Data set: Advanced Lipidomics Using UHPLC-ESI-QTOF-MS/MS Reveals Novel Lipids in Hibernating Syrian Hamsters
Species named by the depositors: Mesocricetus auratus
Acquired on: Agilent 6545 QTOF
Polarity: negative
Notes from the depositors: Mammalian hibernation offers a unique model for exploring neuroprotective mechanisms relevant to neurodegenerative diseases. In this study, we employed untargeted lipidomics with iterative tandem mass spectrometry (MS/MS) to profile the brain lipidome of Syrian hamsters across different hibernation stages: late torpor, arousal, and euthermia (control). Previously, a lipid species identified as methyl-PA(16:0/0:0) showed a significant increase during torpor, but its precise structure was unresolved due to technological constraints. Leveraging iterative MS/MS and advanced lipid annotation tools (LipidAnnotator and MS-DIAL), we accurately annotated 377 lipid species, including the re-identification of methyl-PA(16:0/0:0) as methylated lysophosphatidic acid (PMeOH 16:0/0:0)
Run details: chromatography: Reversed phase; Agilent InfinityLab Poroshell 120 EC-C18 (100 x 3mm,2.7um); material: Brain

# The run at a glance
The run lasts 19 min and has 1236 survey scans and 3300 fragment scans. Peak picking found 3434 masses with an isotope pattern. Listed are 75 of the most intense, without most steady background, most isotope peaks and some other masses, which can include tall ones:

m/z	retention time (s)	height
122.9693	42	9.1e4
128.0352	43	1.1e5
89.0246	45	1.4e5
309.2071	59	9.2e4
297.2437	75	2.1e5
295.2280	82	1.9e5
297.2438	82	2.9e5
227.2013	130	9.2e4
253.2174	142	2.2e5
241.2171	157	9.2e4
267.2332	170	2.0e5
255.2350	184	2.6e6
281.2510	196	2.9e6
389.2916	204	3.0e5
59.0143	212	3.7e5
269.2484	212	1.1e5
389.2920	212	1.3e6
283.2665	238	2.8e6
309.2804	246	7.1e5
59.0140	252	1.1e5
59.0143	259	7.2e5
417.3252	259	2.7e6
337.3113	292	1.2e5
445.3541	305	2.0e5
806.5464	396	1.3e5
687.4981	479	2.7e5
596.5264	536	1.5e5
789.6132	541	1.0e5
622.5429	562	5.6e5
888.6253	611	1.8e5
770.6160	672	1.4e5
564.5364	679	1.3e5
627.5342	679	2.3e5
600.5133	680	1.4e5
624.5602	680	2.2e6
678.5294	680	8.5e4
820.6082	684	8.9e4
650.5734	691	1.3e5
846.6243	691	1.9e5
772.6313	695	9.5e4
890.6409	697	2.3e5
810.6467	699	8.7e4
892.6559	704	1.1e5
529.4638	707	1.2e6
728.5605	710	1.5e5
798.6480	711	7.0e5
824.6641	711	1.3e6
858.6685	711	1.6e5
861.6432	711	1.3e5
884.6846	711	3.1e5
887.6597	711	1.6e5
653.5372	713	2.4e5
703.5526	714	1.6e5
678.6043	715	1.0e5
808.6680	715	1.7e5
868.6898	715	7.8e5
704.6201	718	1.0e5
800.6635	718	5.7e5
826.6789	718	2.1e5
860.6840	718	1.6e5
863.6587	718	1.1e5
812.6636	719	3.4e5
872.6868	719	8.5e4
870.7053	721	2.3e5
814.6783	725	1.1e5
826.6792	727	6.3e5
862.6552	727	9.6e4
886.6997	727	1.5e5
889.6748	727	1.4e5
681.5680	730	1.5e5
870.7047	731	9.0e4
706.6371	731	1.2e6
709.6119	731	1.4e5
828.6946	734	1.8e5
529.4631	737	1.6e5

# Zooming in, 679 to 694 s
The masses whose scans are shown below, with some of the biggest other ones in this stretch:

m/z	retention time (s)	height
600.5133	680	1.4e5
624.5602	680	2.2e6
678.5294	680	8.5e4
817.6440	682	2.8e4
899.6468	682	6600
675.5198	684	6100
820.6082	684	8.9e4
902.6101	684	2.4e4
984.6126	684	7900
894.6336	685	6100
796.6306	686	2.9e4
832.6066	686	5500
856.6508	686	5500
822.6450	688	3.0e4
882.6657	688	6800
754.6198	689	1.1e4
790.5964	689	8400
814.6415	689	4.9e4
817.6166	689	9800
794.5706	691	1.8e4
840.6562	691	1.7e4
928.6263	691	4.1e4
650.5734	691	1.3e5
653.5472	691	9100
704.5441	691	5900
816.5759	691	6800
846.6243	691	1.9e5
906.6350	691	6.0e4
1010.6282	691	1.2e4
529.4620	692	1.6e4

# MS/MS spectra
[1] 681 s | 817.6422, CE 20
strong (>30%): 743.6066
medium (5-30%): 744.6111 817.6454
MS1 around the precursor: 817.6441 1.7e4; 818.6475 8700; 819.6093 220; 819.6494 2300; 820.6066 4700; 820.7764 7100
Lipid SM 38:1;O2 (C43H87N2O6P, [M+CH3COO]-); chains and positions are not fixed. Estimated probability 0.98.
Assigned peaks: 817.6454 precursor; 743.6066 C42H84N2O6P- (C3H6O2 lost)

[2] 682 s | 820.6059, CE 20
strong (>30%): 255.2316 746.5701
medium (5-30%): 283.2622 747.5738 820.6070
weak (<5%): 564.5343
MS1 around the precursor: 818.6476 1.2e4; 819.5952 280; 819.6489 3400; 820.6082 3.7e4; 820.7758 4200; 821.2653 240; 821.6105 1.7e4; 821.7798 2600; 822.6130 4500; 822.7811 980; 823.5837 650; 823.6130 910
Lipid: PC 16:0_18:0 (C42H84NO8P, [M+CH3COO]-).
Assigned peaks: 820.6070 precursor; 746.5701 C41H81NO8P- (C3H6O2 lost); 564.5343 C36H70NO3-; 255.2316 C16H31O2-

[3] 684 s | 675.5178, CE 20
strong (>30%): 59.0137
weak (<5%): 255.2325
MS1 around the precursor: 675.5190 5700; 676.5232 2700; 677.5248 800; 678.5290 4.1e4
Best ion formula, uncertain: C41H71O7-. Estimated probability 0.80.
Assigned peaks: 255.2325 C16H31O2-; 59.0137 C2H3O2-

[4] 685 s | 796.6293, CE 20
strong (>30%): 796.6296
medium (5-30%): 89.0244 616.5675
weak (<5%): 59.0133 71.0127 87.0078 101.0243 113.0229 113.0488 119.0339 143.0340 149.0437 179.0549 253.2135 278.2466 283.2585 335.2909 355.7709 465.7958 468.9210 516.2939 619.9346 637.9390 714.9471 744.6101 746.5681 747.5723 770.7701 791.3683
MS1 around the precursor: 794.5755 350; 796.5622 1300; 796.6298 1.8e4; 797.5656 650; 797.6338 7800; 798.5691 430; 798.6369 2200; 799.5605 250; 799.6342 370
Best ion formula, uncertain: C46H86NO9-. Estimated probability 0.83.
Assigned peaks: 796.6296 precursor; 746.5681 C45H78O8-•; 616.5675 C40H74NO3-; 179.0549 C6H11O6-; 143.0340 C6H7O4-; 119.0339 C4H7O4-; 101.0243 C4H5O3-; 89.0244 C3H5O3-; 87.0078 C3H3O3-; 71.0127 C3H3O2-; 59.0133 C2H3O2-

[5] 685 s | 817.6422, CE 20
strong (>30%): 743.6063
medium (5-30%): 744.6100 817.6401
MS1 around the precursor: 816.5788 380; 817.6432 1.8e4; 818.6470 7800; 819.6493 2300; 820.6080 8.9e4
Lipid SM 38:1;O2 (C43H87N2O6P, [M+CH3COO]-); chains and positions are not fixed. Estimated probability 0.98.
Assigned peaks: 817.6401 precursor; 743.6063 C42H84N2O6P- (C3H6O2 lost)

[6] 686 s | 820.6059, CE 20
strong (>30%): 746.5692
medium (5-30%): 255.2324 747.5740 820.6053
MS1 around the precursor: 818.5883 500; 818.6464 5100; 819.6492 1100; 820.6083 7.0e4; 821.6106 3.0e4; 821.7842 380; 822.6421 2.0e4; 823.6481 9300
C44H87NO10P-; most likely C42H84NO8P as [M+CH3COO]-. No structure assigned. Estimated probability 0.94.
Assigned peaks: 820.6053 precursor; 746.5692 C41H81NO8P- (C3H6O2 lost); 255.2324 C16H31O2-

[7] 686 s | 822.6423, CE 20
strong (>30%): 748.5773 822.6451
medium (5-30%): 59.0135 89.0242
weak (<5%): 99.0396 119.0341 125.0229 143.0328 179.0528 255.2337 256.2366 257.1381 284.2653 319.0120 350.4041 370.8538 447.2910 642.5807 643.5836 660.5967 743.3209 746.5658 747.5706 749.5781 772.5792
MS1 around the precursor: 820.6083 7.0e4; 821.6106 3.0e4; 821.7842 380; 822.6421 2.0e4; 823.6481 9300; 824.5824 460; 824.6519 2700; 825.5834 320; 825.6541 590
Losses from the precursor: C6H12O6 to 642.5807. Small ions: 89.0242 C3H5O3-, 59.0135 C2H3O2-. Possible markers: 89.0242 (lactate).

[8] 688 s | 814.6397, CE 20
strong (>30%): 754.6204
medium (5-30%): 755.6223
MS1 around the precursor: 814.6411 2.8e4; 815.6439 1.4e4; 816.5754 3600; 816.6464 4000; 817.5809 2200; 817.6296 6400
C46H88NO10-; most likely C44H85NO8 as [M+CH3COO]-. No structure assigned. Estimated probability 0.99.
Assigned peaks: 754.6204 C44H84NO8- (C2H4O2 lost)

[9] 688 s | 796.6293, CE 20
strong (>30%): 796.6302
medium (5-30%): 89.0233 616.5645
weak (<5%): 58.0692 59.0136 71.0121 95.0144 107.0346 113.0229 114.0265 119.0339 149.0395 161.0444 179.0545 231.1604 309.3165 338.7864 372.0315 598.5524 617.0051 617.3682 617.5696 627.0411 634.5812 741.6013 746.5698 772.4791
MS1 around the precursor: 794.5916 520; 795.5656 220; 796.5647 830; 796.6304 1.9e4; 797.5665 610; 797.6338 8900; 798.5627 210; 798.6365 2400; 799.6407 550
C46H86NO9-; most likely C46H87NO9 as [M-H]-. No structure assigned. Estimated probability 0.75.
Assigned peaks: 796.6302 precursor; 616.5645 C40H74NO3-; 309.3165 C21H41O-; 231.1604 C12H23O4-; 161.0444 C6H9O5-; 119.0339 C4H7O4-; 107.0346 C3H7O4-; 95.0144 C5H3O2-; 89.0233 C3H5O3-; 59.0136 C2H3O2-

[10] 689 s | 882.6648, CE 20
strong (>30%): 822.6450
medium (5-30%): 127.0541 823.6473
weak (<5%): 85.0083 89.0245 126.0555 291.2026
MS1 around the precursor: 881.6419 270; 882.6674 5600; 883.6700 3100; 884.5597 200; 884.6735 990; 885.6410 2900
Lipid HexCer 42:3;O3 (C48H89NO9, [M+CH3COO]-); chains and positions are not fixed. Estimated probability 0.96.
Assigned peaks: 822.6450 C48H88NO9- (C2H4O2 lost); 127.0541 C10H7-; 126.0555 C6H8NO2-; 89.0245 C3H5O3-

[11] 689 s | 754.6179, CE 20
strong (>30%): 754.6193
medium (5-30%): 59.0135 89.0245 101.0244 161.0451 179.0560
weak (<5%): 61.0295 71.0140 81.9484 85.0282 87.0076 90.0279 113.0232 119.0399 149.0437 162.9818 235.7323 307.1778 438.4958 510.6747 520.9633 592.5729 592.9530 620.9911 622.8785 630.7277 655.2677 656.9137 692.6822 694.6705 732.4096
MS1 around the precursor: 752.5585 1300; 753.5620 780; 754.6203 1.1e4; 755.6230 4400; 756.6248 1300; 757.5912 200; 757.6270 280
Comes out with scan 8, and the two masses fit one molecule, C44H85NO8, as [M+CH3COO]- there and [M-H]- here. So this ion is probably C44H84NO8-.
Assigned peaks: 754.6193 precursor; 307.1778 C17H25NO4-•; 179.0560 C6H11O6-; 161.0451 C6H9O5-; 113.0232 C5H5O3-; 101.0244 C4H5O3-; 89.0245 C3H5O3-; 87.0076 C3H3O3-; 71.0140 C3H3O2-; 61.0295 C2H5O2-; 59.0135 C2H3O2-

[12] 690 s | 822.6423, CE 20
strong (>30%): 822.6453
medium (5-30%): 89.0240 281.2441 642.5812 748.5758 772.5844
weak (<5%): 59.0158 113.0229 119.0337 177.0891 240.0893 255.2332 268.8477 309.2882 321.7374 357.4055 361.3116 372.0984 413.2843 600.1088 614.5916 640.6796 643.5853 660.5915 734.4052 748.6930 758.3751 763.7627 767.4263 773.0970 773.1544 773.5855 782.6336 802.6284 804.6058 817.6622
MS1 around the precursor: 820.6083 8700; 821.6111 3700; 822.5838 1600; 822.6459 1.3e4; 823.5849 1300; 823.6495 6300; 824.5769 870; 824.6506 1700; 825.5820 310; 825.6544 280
Comes out with scan 10, and together they fit one molecule, C48H89NO9, as [M+CH3COO]- there and [M-H]- here. Going by this scan only: Losses from the precursor: C6H10O5 to 660.5915, C6H12O6 to 642.5812. Small ions: 89.0240 C3H5O3-. Possible markers: 89.0240 (lactate).

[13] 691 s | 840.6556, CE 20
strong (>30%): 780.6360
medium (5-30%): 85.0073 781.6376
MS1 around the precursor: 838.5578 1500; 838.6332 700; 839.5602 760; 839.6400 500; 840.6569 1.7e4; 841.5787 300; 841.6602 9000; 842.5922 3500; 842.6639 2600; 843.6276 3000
Ion formula C48H90NO10-; adduct and structure open. Estimated probability 0.99.
Assigned peaks: 780.6360 C46H86NO8- (C2H4O2 lost)

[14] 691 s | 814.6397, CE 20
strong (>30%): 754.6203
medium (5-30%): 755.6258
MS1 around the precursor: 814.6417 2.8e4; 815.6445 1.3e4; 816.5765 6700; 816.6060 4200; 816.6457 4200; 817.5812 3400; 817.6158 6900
C46H88NO10-; most likely C44H85NO8 as [M+CH3COO]-. No structure assigned. Estimated probability 0.99.
Assigned peaks: 754.6203 C44H84NO8- (C2H4O2 lost)

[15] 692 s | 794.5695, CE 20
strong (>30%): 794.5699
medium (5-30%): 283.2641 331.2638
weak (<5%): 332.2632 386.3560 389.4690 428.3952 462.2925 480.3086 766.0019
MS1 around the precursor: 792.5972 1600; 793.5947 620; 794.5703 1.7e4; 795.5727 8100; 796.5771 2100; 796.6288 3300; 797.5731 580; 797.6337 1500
A weak lead: PE 40:4, C45H82NO8P, [M-H]-. Estimated probability 0.50.
Assigned peaks: 794.5699 precursor; 480.3086 C23H47NO7P-; 331.2638 C22H35O2-; 283.2641 C18H35O2-

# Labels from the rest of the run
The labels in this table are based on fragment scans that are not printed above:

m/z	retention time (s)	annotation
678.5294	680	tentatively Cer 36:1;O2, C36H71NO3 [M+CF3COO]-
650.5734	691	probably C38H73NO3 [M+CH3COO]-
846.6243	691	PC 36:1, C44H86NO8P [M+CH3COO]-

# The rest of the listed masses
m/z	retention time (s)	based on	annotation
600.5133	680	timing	probably [M+Cl]- of the molecule that gives 678.5294 (tentatively Cer 36:1;O2)
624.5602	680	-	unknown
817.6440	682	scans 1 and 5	SM 38:1;O2, C43H87N2O6P [M+CH3COO]-
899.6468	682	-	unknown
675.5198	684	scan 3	tentatively C41H71O7-
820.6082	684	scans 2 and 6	PC 16:0_18:0, C42H84NO8P [M+CH3COO]-
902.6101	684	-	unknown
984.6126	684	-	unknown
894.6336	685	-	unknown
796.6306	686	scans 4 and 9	probably C46H87NO9 [M-H]-
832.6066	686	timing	probably [M+Cl]- of the molecule that gives 796.6306 (C46H87NO9)
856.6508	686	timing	probably [M+CH3COO]- of the molecule that gives 796.6306 (C46H87NO9)
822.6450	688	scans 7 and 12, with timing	probably [M-H]- of the molecule that gives 882.6657 (HexCer 42:3;O3)
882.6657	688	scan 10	HexCer 42:3;O3, C48H89NO9 [M+CH3COO]-
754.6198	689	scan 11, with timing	probably [M-H]- of the molecule that gives 814.6415 (C44H85NO8)
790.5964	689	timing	probably [M+Cl]- of the molecule that gives 814.6415 (C44H85NO8)
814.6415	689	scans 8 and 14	probably C44H85NO8 [M+CH3COO]-
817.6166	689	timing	probably [M+NO3]- of the molecule that gives 814.6415 (C44H85NO8)
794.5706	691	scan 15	tentatively PE 40:4, C45H82NO8P [M-H]-
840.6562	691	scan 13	C48H90NO10-
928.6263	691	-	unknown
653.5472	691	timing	probably [M+NO3]- of the molecule that gives 650.5734 (C38H73NO3)
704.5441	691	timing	probably [M+CF3COO]- of the molecule that gives 650.5734 (C38H73NO3)
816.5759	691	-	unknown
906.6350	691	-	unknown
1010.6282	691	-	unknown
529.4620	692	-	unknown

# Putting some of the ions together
- At 680 s, 2 masses probably come from one molecule, tentatively Cer 36:1;O2 (C36H71NO3): 678.5294 [M+CF3COO]- and 600.5133 [M+Cl]-.
- At 686 s, 3 masses probably come from one molecule, C46H87NO9: 796.6306 [M-H]-, 856.6508 [M+CH3COO]- and 832.6066 [M+Cl]-.
- At 688 s, 2 masses probably come from one molecule, HexCer 42:3;O3 (C48H89NO9): 882.6657 [M+CH3COO]- and 822.6450 [M-H]-.
- At 689 s, 4 masses probably come from one molecule, C44H85NO8: 814.6415 [M+CH3COO]-, 754.6198 [M-H]-, 790.5964 [M+Cl]- and 817.6166 [M+NO3]-.
- At 691 s, 3 masses probably come from one molecule, C38H73NO3: 650.5734 [M+CH3COO]-, 653.5472 [M+NO3]- and 704.5441 [M+CF3COO]-.